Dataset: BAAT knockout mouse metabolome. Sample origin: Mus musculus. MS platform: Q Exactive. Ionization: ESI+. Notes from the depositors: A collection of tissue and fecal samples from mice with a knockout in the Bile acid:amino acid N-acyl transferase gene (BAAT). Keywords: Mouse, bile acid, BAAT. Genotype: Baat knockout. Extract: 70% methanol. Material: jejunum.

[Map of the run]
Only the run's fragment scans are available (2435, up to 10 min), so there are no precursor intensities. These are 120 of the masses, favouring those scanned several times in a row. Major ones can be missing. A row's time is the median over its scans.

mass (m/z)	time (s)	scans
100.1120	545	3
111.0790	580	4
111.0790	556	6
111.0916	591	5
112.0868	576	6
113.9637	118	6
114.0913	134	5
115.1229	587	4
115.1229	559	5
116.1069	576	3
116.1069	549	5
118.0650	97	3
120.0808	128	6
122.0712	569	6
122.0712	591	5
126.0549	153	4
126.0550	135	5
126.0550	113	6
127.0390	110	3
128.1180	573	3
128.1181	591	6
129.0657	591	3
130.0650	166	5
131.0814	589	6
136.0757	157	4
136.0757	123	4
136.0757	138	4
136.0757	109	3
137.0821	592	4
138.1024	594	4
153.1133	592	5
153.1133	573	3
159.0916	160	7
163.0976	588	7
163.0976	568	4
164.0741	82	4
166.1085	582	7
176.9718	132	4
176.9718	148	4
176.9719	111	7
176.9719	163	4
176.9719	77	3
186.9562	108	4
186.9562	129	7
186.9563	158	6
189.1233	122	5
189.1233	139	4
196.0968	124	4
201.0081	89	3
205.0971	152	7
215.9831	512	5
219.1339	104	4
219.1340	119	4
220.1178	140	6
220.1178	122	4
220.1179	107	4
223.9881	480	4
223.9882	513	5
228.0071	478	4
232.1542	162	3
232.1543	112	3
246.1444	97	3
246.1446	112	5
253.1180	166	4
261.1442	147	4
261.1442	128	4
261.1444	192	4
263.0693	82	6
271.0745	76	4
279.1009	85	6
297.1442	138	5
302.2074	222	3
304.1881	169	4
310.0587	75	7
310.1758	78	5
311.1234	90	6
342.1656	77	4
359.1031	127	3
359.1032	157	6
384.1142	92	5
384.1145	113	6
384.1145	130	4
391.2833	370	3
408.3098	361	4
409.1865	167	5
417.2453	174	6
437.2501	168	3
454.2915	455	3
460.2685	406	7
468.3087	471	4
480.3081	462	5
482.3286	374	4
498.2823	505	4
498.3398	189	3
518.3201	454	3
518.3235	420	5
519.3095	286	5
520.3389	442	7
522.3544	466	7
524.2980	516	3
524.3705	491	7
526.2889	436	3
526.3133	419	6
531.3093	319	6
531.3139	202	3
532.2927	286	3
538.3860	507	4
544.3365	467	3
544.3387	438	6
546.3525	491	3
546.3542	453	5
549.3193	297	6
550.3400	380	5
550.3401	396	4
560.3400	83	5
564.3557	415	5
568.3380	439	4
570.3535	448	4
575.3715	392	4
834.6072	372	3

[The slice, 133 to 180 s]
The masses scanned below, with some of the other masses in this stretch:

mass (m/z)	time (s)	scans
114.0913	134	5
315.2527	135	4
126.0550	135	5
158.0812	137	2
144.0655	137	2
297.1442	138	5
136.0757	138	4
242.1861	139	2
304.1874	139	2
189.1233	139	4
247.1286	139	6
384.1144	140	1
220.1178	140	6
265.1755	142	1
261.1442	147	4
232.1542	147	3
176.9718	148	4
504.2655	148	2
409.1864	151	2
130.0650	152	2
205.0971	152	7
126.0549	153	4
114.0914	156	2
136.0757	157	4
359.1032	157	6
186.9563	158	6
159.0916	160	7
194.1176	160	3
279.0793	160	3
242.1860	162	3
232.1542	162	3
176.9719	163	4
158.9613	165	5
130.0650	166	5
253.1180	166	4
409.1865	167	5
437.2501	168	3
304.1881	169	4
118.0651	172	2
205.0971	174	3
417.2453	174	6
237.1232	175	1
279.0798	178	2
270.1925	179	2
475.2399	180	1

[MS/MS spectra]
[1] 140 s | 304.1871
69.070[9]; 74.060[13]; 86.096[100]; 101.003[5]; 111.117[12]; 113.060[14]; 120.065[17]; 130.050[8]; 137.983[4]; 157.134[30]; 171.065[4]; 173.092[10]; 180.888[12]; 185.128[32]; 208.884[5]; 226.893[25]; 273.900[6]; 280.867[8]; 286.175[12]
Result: Likely formula C13H25N3O5 ([M+H]+, ion C13H26N3O5+). Likely class: Polypeptides.
Peak formulas, by exact mass:
  69.070: C5H9+
  74.060: C3H8NO+
  86.096: C5H12N+
  111.117: C8H15+ loss of C5H11N3O5
  113.060: C6H9O2+ loss of C7H17N3O3
  120.065: C4H10NO3+ loss of C9H16N2O2
  130.050: C5H8NO3+ loss of C8H18N2O2
  157.134: C8H17N2O+ loss of C5H9NO4
  171.065: C8H11O4+ loss of C5H15N3O
  173.092: C7H13N2O3+ loss of C6H13NO2
  185.128: C9H17N2O2+ loss of C4H9NO3
  286.175: C13H24N3O4+ loss of H2O
Possible structures for C13H25N3O5 [M+H]+ (probability):
  Ile-Ala-Thr, CCC(C)C(N)C(=O)NC(C)C(=O)NC(C(=O)O)C(C)O 23%
  Ile-Thr-Ala, CCC(C)C(N)C(=O)NC(C(=O)NC(C)C(=O)O)C(C)O 4%
  not listed 73%

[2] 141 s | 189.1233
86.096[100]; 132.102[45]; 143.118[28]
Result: Likely formula C8H16N2O3 ([M+H]+, ion C8H17N2O3+). Likely class: Carboxylic acids and derivatives.
Peak formulas, by exact mass:
  86.096: C5H12N+ loss of C3H5NO3
  132.102: C6H14NO2+ loss of C2H3NO
  143.118: C7H15N2O+ loss of CH2O2
Possible structures for C8H16N2O3 [M+H]+ (probability):
  Gly-Ile, CCC(C)C(NC(=O)CN)C(=O)O 16%
  Gly-Leu, CC(C)CC(NC(=O)CN)C(=O)O 12%
  not listed 72%

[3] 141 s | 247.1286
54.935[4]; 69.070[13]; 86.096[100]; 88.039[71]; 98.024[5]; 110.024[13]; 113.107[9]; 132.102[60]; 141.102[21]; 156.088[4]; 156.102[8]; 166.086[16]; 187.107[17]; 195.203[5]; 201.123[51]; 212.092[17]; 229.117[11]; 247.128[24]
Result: Tentative: aspartylleucine (C10H18N2O5, [M+H]+), CC(C)CC(NC(=O)C(N)CC(=O)O)C(=O)O, or a close isomer.
Peak formulas, by exact mass:
  69.070: C5H9+ loss of C5H10N2O5
  86.096: C5H12N+ loss of C5H7NO5
  88.039: C3H6NO2+ loss of C7H13NO3
  98.024: C4H4NO2+ loss of C6H15NO3
  110.024: C5H4NO2+
  113.107: C6H13N2+ loss of C4H6O5
  132.102: C6H14NO2+ loss of C4H5NO3
  141.102: C7H13N2O+ loss of C3H6O4
  156.102: C8H14NO2+ loss of C2H5NO3
  166.086: C9H12NO2+
  187.107: C8H15N2O3+ loss of C2H4O2
  201.123: C9H17N2O3+ loss of CH2O2
  212.092: C10H14NO4+ loss of H2O + NH3
  229.117: C10H17N2O4+ loss of H2O
  247.128: C10H19N2O5+ precursor

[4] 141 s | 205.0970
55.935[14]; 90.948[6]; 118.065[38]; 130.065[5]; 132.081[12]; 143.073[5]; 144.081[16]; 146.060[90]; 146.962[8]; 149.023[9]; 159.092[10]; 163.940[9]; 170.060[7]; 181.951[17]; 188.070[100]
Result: C11H12N2O2, seen as [M+H]+. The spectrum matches Tryptophan, NC(Cc1c[nH]c2ccccc12)C(=O)O (MSI level 2).
Peak formulas, by exact mass:
  118.065: C8H8N+ (*c1c[nH]c2ccccc12)
  130.065: C9H8N+ indolylmethyl (quinolinium)
  132.081: C9H10N+ (*Cc1c[nH]c2ccccc12)
  144.081: C10H10N+ loss of CH3NO2
  146.060: C9H8NO+ loss of C2H5NO
  159.092: C10H11N2+ tryptophan immonium
  170.060: C11H8NO+ loss of H2O + NH3
  188.070: C11H10NO2+ loss of NH3

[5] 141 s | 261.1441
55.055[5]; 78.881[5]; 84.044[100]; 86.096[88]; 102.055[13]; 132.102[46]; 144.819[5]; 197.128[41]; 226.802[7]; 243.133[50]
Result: Likely formula C11H20N2O5 ([M+H]+, ion C11H21N2O5+).
Peak formulas, by exact mass:
  55.055: C4H7+
  84.044: C4H6NO+ loss of C7H15NO4
  86.096: C5H12N+ loss of C6H9NO5
  102.055: C4H8NO2+ loss of C7H13NO3
  132.102: C6H14NO2+ loss of C5H7NO3
  197.128: C10H17N2O2+ loss of CH2O2 + H2O
  243.133: C11H19N2O4+ loss of H2O
Possible structures for C11H20N2O5 [M+H]+ (probability):
  glutamylisoleucine, CCC(C)C(NC(=O)C(N)CCC(=O)O)C(=O)O 43%
  Glu-Leu, CC(C)CC(NC(=O)C(N)CCC(=O)O)C(=O)O 3%
  gamma-Glu-Ile, CCC(C)C(NC(=O)CCC(N)C(=O)O)C(=O)O 3%
  not listed 51%

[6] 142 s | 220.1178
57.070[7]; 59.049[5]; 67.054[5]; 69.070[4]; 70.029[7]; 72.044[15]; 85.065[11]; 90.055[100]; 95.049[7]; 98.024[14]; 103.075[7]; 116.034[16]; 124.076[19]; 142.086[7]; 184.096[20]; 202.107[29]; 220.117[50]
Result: Neutral formula C9H17NO5 ([M+H]+); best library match pantothenic acid, SMILES CC(C)(CO)C(O)C(=O)NCCC(=O)O.
Peak formulas, by exact mass:
  57.070: C4H9+ loss of C5H9NO5
  59.049: C3H7O+ loss of C6H11NO4
  67.054: C5H7+ loss of C4H11NO5
  69.070: C5H9+ loss of C4H9NO5
  70.029: C3H4NO+ loss of C6H14O4
  72.044: C3H6NO+ loss of C6H12O4
  85.065: C5H9O+ loss of C4H9NO4
  90.055: C3H8NO2+ loss of C6H10O3
  95.049: C6H7O+
  98.024: C4H4NO2+
  103.075: C5H11O2+ (*C(O)C(C)(C)CO)
  116.034: C4H6NO3+ (*C(=O)NCCC(=O)O)
  124.076: C7H10NO+
  142.086: C7H12NO2+ loss of C2H6O3
  184.096: C9H14NO3+ loss of 2 H2O
  202.107: C9H16NO4+ loss of H2O
  220.117: C9H18NO5+ precursor

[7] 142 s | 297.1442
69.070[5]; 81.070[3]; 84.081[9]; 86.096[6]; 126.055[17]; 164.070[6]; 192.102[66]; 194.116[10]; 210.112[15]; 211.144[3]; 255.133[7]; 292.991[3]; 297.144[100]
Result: Likely formula C14H20N2O5 ([M+H]+, ion C14H21N2O5+).
Peak formulas, by exact mass:
  69.070: C5H9+
  81.070: C6H9+
  84.081: C5H10N+
  86.096: C5H12N+
  126.055: C6H8NO2+ loss of C8H13NO3
  164.070: C9H10NO2+ loss of C5H11NO3
  192.102: C11H14NO2+ loss of C3H7NO3
  210.112: C11H16NO3+ loss of C3H5NO2
  211.144: C11H19N2O2+ loss of C3H2O3
  255.133: C12H19N2O4+ loss of C2H2O
  297.144: C14H21N2O5+ precursor
Possible structures for C14H20N2O5 [M+H]+ (probability):
  CC(=O)NC(CCCCn1cc(O)c(=O)cc1C)C(=O)O (in silico) 7%
  CC(=O)NC(CCCCn1ccc(=O)c(O)c1C)C(=O)O (in silico) 5%
  CC(=O)NC(CCCCNCC(=O)c1ccco1)C(=O)O (in silico) 4%
  not listed 84%

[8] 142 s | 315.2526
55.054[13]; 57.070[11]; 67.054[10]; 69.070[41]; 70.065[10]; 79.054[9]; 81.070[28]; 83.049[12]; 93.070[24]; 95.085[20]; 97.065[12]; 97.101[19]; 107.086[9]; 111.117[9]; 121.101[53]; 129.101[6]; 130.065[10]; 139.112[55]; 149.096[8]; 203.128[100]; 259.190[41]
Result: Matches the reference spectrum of Dibutyl sebacate. Formula C18H34O4, ion [M+H]+, structure C(CCCCC(=O)OCCCC)CCCC(=O)OCCCC.
Peak formulas, by exact mass:
  55.054: C4H7+
  57.070: C4H9+ (*CCCC)
  67.054: C5H7+
  69.070: C5H9+
  79.054: C6H7+
  81.070: C6H9+
  83.049: C5H7O+
  93.070: C7H9+
  95.085: C7H11+
  97.065: C6H9O+
  97.101: C7H13+
  107.086: C8H11+
  111.117: C8H15+
  121.101: C9H13+
  139.112: C9H15O+ loss of C9H20O3
  149.096: C10H13O+
  203.128: C10H19O4+ loss of C8H16
  259.190: C14H27O4+ (*OC(=O)CCCCCCCCC(=O)OCCCC)

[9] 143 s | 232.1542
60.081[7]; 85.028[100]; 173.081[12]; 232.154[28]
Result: Lipid: CAR 4:0 (C11H21NO4, [M+H]+).
Peak formulas, by exact mass:
  60.081: C3H10N+ loss of C8H12O4
  85.028: C4H5O2+ loss of C7H17NO2
  173.081: C8H13O4+ loss of C3H9N
  232.154: C11H22NO4+ precursor

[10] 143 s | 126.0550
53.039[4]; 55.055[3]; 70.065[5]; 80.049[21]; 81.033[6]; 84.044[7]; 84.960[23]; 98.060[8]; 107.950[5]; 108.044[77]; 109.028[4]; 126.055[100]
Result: The ion is C6H8NO2+. May be an in-source fragment.
Peak formulas, by exact mass:
  53.039: C4H5+ loss of C2H3NO2
  55.055: C4H7+ loss of C2HNO2
  70.065: C4H8N+ loss of C2O2
  80.049: C5H6N+ loss of CH2O2
  81.033: C5H5O+ loss of CH3NO
  84.044: C4H6NO+ loss of C2H2O
  98.060: C5H8NO+ loss of CO
  108.044: C6H6NO+ loss of H2O
  109.028: C6H5O2+ loss of NH3
  126.055: C6H8NO2+ precursor

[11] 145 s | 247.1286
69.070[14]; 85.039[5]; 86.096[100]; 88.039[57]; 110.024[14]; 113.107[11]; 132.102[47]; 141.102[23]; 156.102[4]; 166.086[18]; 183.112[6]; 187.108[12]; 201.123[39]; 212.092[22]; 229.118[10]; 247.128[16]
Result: Formula C10H18N2O5, ion [M+H]+. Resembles aspartylleucine (CC(C)CC(NC(=O)C(N)CC(=O)O)C(=O)O) but not peak for peak; possibly an isomer.
Peak formulas, by exact mass:
  69.070: C5H9+ loss of C5H10N2O5
  85.039: C3H5N2O+ loss of C7H14O4
  86.096: C5H12N+ loss of C5H7NO5
  88.039: C3H6NO2+ loss of C7H13NO3
  110.024: C5H4NO2+
  113.107: C6H13N2+ loss of C4H6O5
  132.102: C6H14NO2+ loss of C4H5NO3
  141.102: C7H13N2O+ loss of C3H6O4
  156.102: C8H14NO2+ loss of C2H5NO3
  166.086: C9H12NO2+
  183.112: C9H15N2O2+ loss of CH2O2 + H2O
  187.108: C8H15N2O3+ loss of C2H4O2
  201.123: C9H17N2O3+ loss of CH2O2
  212.092: C10H14NO4+ loss of H2O + NH3
  229.118: C10H17N2O4+ loss of H2O
  247.128: C10H19N2O5+ precursor

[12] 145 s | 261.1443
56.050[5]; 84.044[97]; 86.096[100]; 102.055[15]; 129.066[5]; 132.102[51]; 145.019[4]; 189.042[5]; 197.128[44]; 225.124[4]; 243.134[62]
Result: Likely formula C11H20N2O5 ([M+H]+, ion C11H21N2O5+).
Peak formulas, by exact mass:
  56.050: C3H6N+
  84.044: C4H6NO+ loss of C7H15NO4
  86.096: C5H12N+ loss of C6H9NO5
  102.055: C4H8NO2+ loss of C7H13NO3
  129.066: C5H9N2O2+ loss of C6H12O3
  132.102: C6H14NO2+ loss of C5H7NO3
  197.128: C10H17N2O2+ loss of CH2O2 + H2O
  225.124: C11H17N2O3+ loss of 2 H2O
  243.134: C11H19N2O4+ loss of H2O
Possible structures for C11H20N2O5 [M+H]+ (probability):
  glutamylisoleucine, CCC(C)C(NC(=O)C(N)CCC(=O)O)C(=O)O 43%
  Glu-Leu, CC(C)CC(NC(=O)C(N)CCC(=O)O)C(=O)O 3%
  gamma-Glu-Ile, CCC(C)C(NC(=O)CCC(N)C(=O)O)C(=O)O 3%
  not listed 51%

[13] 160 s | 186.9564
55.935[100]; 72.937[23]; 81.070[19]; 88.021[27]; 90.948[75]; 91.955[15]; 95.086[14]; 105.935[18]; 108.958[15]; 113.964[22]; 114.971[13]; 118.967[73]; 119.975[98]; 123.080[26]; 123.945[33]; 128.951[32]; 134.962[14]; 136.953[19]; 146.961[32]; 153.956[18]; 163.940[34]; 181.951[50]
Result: Reads as inorganic or metal-containing ion.

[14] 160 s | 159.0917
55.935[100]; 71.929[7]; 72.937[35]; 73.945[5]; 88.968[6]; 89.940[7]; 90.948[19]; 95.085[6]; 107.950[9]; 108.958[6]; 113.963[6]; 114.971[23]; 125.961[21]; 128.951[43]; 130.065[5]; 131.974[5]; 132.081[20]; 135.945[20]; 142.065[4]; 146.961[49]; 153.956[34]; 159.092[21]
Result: Reads as inorganic or metal-containing ion.

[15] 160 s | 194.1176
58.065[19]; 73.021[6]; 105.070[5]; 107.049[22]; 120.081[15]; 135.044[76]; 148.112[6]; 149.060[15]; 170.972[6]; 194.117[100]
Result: Tentatively (4-carboxyphenyl)methyl-trimethylazanium, C[N+](C)(C)Cc1ccc(C(=O)O)cc1 (C11H16NO2, [M]+).
Peak formulas, by exact mass:
  58.065: C3H8N+ loss of C8H8O2
  105.070: C8H9+ loss of C3H7NO2
  107.049: C7H7O+ loss of C4H9NO
  120.081: C8H10N+ loss of C3H6O2
  135.044: C8H7O2+ loss of C3H9N
  148.112: C10H14N+ loss of CH2O2
  149.060: C9H9O2+ loss of C2H7N
  194.117: C11H16NO2+ precursor
Possible structures for C11H16NO2 [M]+ (probability):
  (4-carboxyphenyl)methyl-trimethylazanium, C[N+](C)(C)Cc1ccc(C(=O)O)cc1 54%
  (3-carboxyphenyl)methyl-trimethylazanium, C[N+](C)(C)Cc1cccc(C(=O)O)c1 6%
  not listed 40%

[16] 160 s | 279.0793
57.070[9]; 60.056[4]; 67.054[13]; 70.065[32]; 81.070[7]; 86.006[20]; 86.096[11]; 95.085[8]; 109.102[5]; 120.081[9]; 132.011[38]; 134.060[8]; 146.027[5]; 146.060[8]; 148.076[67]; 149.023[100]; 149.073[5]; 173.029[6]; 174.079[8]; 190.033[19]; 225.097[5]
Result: Likely O=C(O)C1CSC(Cc2c[nH]c3ccc(O)cc23)N1 (C13H14N2O3S, [M+H]+).
Peak formulas, by exact mass:
  57.070: C4H9+
  67.054: C5H7+
  70.065: C4H8N+
  81.070: C6H9+ loss of C7H6N2O3S
  86.006: C3H4NS+ loss of C10H11NO3
  95.085: C7H11+ loss of C6H4N2O3S
  120.081: C8H10N+ loss of C5H5NO3S
  132.011: C4H6NO2S+ (*C1NC(C(=O)O)CS1)
  134.060: C8H8NO+ (*c1c[nH]c2ccc(O)cc12)
  146.027: C5H8NO2S+ (*CC1NC(C(=O)O)CS1)
  146.060: C9H8NO+ (*Cc1c[nH]c2ccc(O)cc12)
  148.076: C9H10NO+ (*Cc1c[nH]c2ccc(O)cc12)
  149.023: C8H5O3+ loss of C5H10N2S
  190.033: C10H8NOS+ loss of C3H7NO2
Possible structures for C13H14N2O3S [M+H]+ (probability):
  O=C(O)C1CSC(Cc2c[nH]c3ccc(O)cc23)N1 72%
  not listed 28%

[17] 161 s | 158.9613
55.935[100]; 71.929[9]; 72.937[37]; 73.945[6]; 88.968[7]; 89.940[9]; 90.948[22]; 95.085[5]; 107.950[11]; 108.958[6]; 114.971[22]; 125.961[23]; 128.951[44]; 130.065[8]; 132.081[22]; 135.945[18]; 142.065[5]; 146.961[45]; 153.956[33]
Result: Reads as salt cluster ion.

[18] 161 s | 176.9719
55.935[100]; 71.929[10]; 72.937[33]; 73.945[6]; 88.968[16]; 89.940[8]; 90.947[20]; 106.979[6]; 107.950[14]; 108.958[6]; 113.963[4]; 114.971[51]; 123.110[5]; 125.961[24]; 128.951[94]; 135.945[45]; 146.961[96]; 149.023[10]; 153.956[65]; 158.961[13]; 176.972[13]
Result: Reads as inorganic or metal-containing ion.

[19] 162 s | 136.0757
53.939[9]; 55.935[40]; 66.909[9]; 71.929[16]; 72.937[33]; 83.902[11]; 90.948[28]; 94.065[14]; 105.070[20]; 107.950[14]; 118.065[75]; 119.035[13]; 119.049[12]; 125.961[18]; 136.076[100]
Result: The ion is C8H10NO+. May be an in-source fragment.

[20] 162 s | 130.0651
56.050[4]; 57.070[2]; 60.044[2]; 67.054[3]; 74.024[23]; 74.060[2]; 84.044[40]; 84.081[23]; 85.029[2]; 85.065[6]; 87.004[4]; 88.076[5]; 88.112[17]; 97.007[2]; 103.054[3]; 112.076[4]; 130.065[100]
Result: Tentative composition C9H8N+. The call may need more than this one scan.

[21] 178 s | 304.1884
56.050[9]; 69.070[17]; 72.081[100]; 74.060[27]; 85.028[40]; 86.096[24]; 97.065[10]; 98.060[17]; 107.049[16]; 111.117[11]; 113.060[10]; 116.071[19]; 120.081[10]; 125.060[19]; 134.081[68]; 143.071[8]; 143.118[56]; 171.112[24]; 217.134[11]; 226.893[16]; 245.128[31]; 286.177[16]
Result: Precursor loses H2O to 286.177. By mass alone: 143.118 C7H15N2O+, 143.071 C7H11O3+, 134.081 C5H12NO3+, 125.060 C7H9O2+, 120.081 C8H10N+, 116.071 C5H10NO2+, 113.060 C6H9O2+, 111.117 C8H15+, 107.049 C7H7O+, 98.060 C5H8NO+, 97.065 C6H9O+, 86.096 C5H12N+, 85.028 C4H5O2+, 74.060 C3H8NO+, 72.081 C4H10N+, 69.070 C5H9+, 56.050 C3H6N+. Commonly read as 86.096 (leucine or isoleucine immonium), though other structures fit.

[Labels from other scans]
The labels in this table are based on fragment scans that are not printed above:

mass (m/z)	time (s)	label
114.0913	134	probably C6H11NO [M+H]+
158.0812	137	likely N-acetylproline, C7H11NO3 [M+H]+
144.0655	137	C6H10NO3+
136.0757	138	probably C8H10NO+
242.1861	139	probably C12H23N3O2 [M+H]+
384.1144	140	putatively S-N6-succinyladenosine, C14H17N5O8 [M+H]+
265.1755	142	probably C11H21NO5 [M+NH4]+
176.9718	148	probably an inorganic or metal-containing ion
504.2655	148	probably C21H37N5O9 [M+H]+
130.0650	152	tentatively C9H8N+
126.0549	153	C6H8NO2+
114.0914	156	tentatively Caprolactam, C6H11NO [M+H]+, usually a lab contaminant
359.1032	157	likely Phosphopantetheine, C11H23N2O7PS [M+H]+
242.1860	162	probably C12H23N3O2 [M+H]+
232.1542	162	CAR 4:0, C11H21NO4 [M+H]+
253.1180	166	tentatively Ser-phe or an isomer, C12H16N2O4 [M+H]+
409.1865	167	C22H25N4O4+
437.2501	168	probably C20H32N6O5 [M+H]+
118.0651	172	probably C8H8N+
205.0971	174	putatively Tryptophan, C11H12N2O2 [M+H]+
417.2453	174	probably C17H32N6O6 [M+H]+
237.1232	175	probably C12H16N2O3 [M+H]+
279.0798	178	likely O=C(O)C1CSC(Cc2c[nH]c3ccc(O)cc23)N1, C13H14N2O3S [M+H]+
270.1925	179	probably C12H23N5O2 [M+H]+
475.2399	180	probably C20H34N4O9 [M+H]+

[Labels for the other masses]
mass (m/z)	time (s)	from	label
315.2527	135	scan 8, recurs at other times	putatively Dibutyl sebacate, C18H34O4 [M+H]+, usually a lab contaminant (perhaps background, or a peak's tail)
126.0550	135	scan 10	C6H8NO2+
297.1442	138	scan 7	probably C14H20N2O5 [M+H]+
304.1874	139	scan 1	probably C13H25N3O5 [M+H]+
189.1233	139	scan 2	probably C8H16N2O3 [M+H]+
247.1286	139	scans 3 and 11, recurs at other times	tentatively aspartylleucine or an isomer, C10H18N2O5 [M+H]+ (perhaps background, or a peak's tail)
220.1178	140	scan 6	putatively pantothenic acid, C9H17NO5 [M+H]+
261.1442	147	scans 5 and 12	probably C11H20N2O5 [M+H]+
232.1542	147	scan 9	CAR 4:0, C11H21NO4 [M+H]+
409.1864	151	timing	probably [2M+H]+ of the molecule that gives 205.0971 (putatively Tryptophan)
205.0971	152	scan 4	putatively Tryptophan, C11H12N2O2 [M+H]+
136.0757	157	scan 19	probably C8H10NO+
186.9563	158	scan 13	probably an inorganic or metal-containing ion
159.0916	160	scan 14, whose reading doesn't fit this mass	unknown
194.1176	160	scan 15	tentatively (4-carboxyphenyl)methyl-trimethylazanium, C11H16NO2 [M]+, usually a lab contaminant
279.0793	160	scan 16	likely O=C(O)C1CSC(Cc2c[nH]c3ccc(O)cc23)N1, C13H14N2O3S [M+H]+
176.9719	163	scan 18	probably an inorganic or metal-containing ion
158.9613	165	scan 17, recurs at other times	probably a salt cluster ion (perhaps background, or a peak's tail)
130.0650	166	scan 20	tentatively C9H8N+
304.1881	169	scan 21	unknown

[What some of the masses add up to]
- At 152 s, 2 masses probably come from one molecule, putatively Tryptophan (C11H12N2O2): 205.0971 [M+H]+ and 409.1864 [2M+H]+.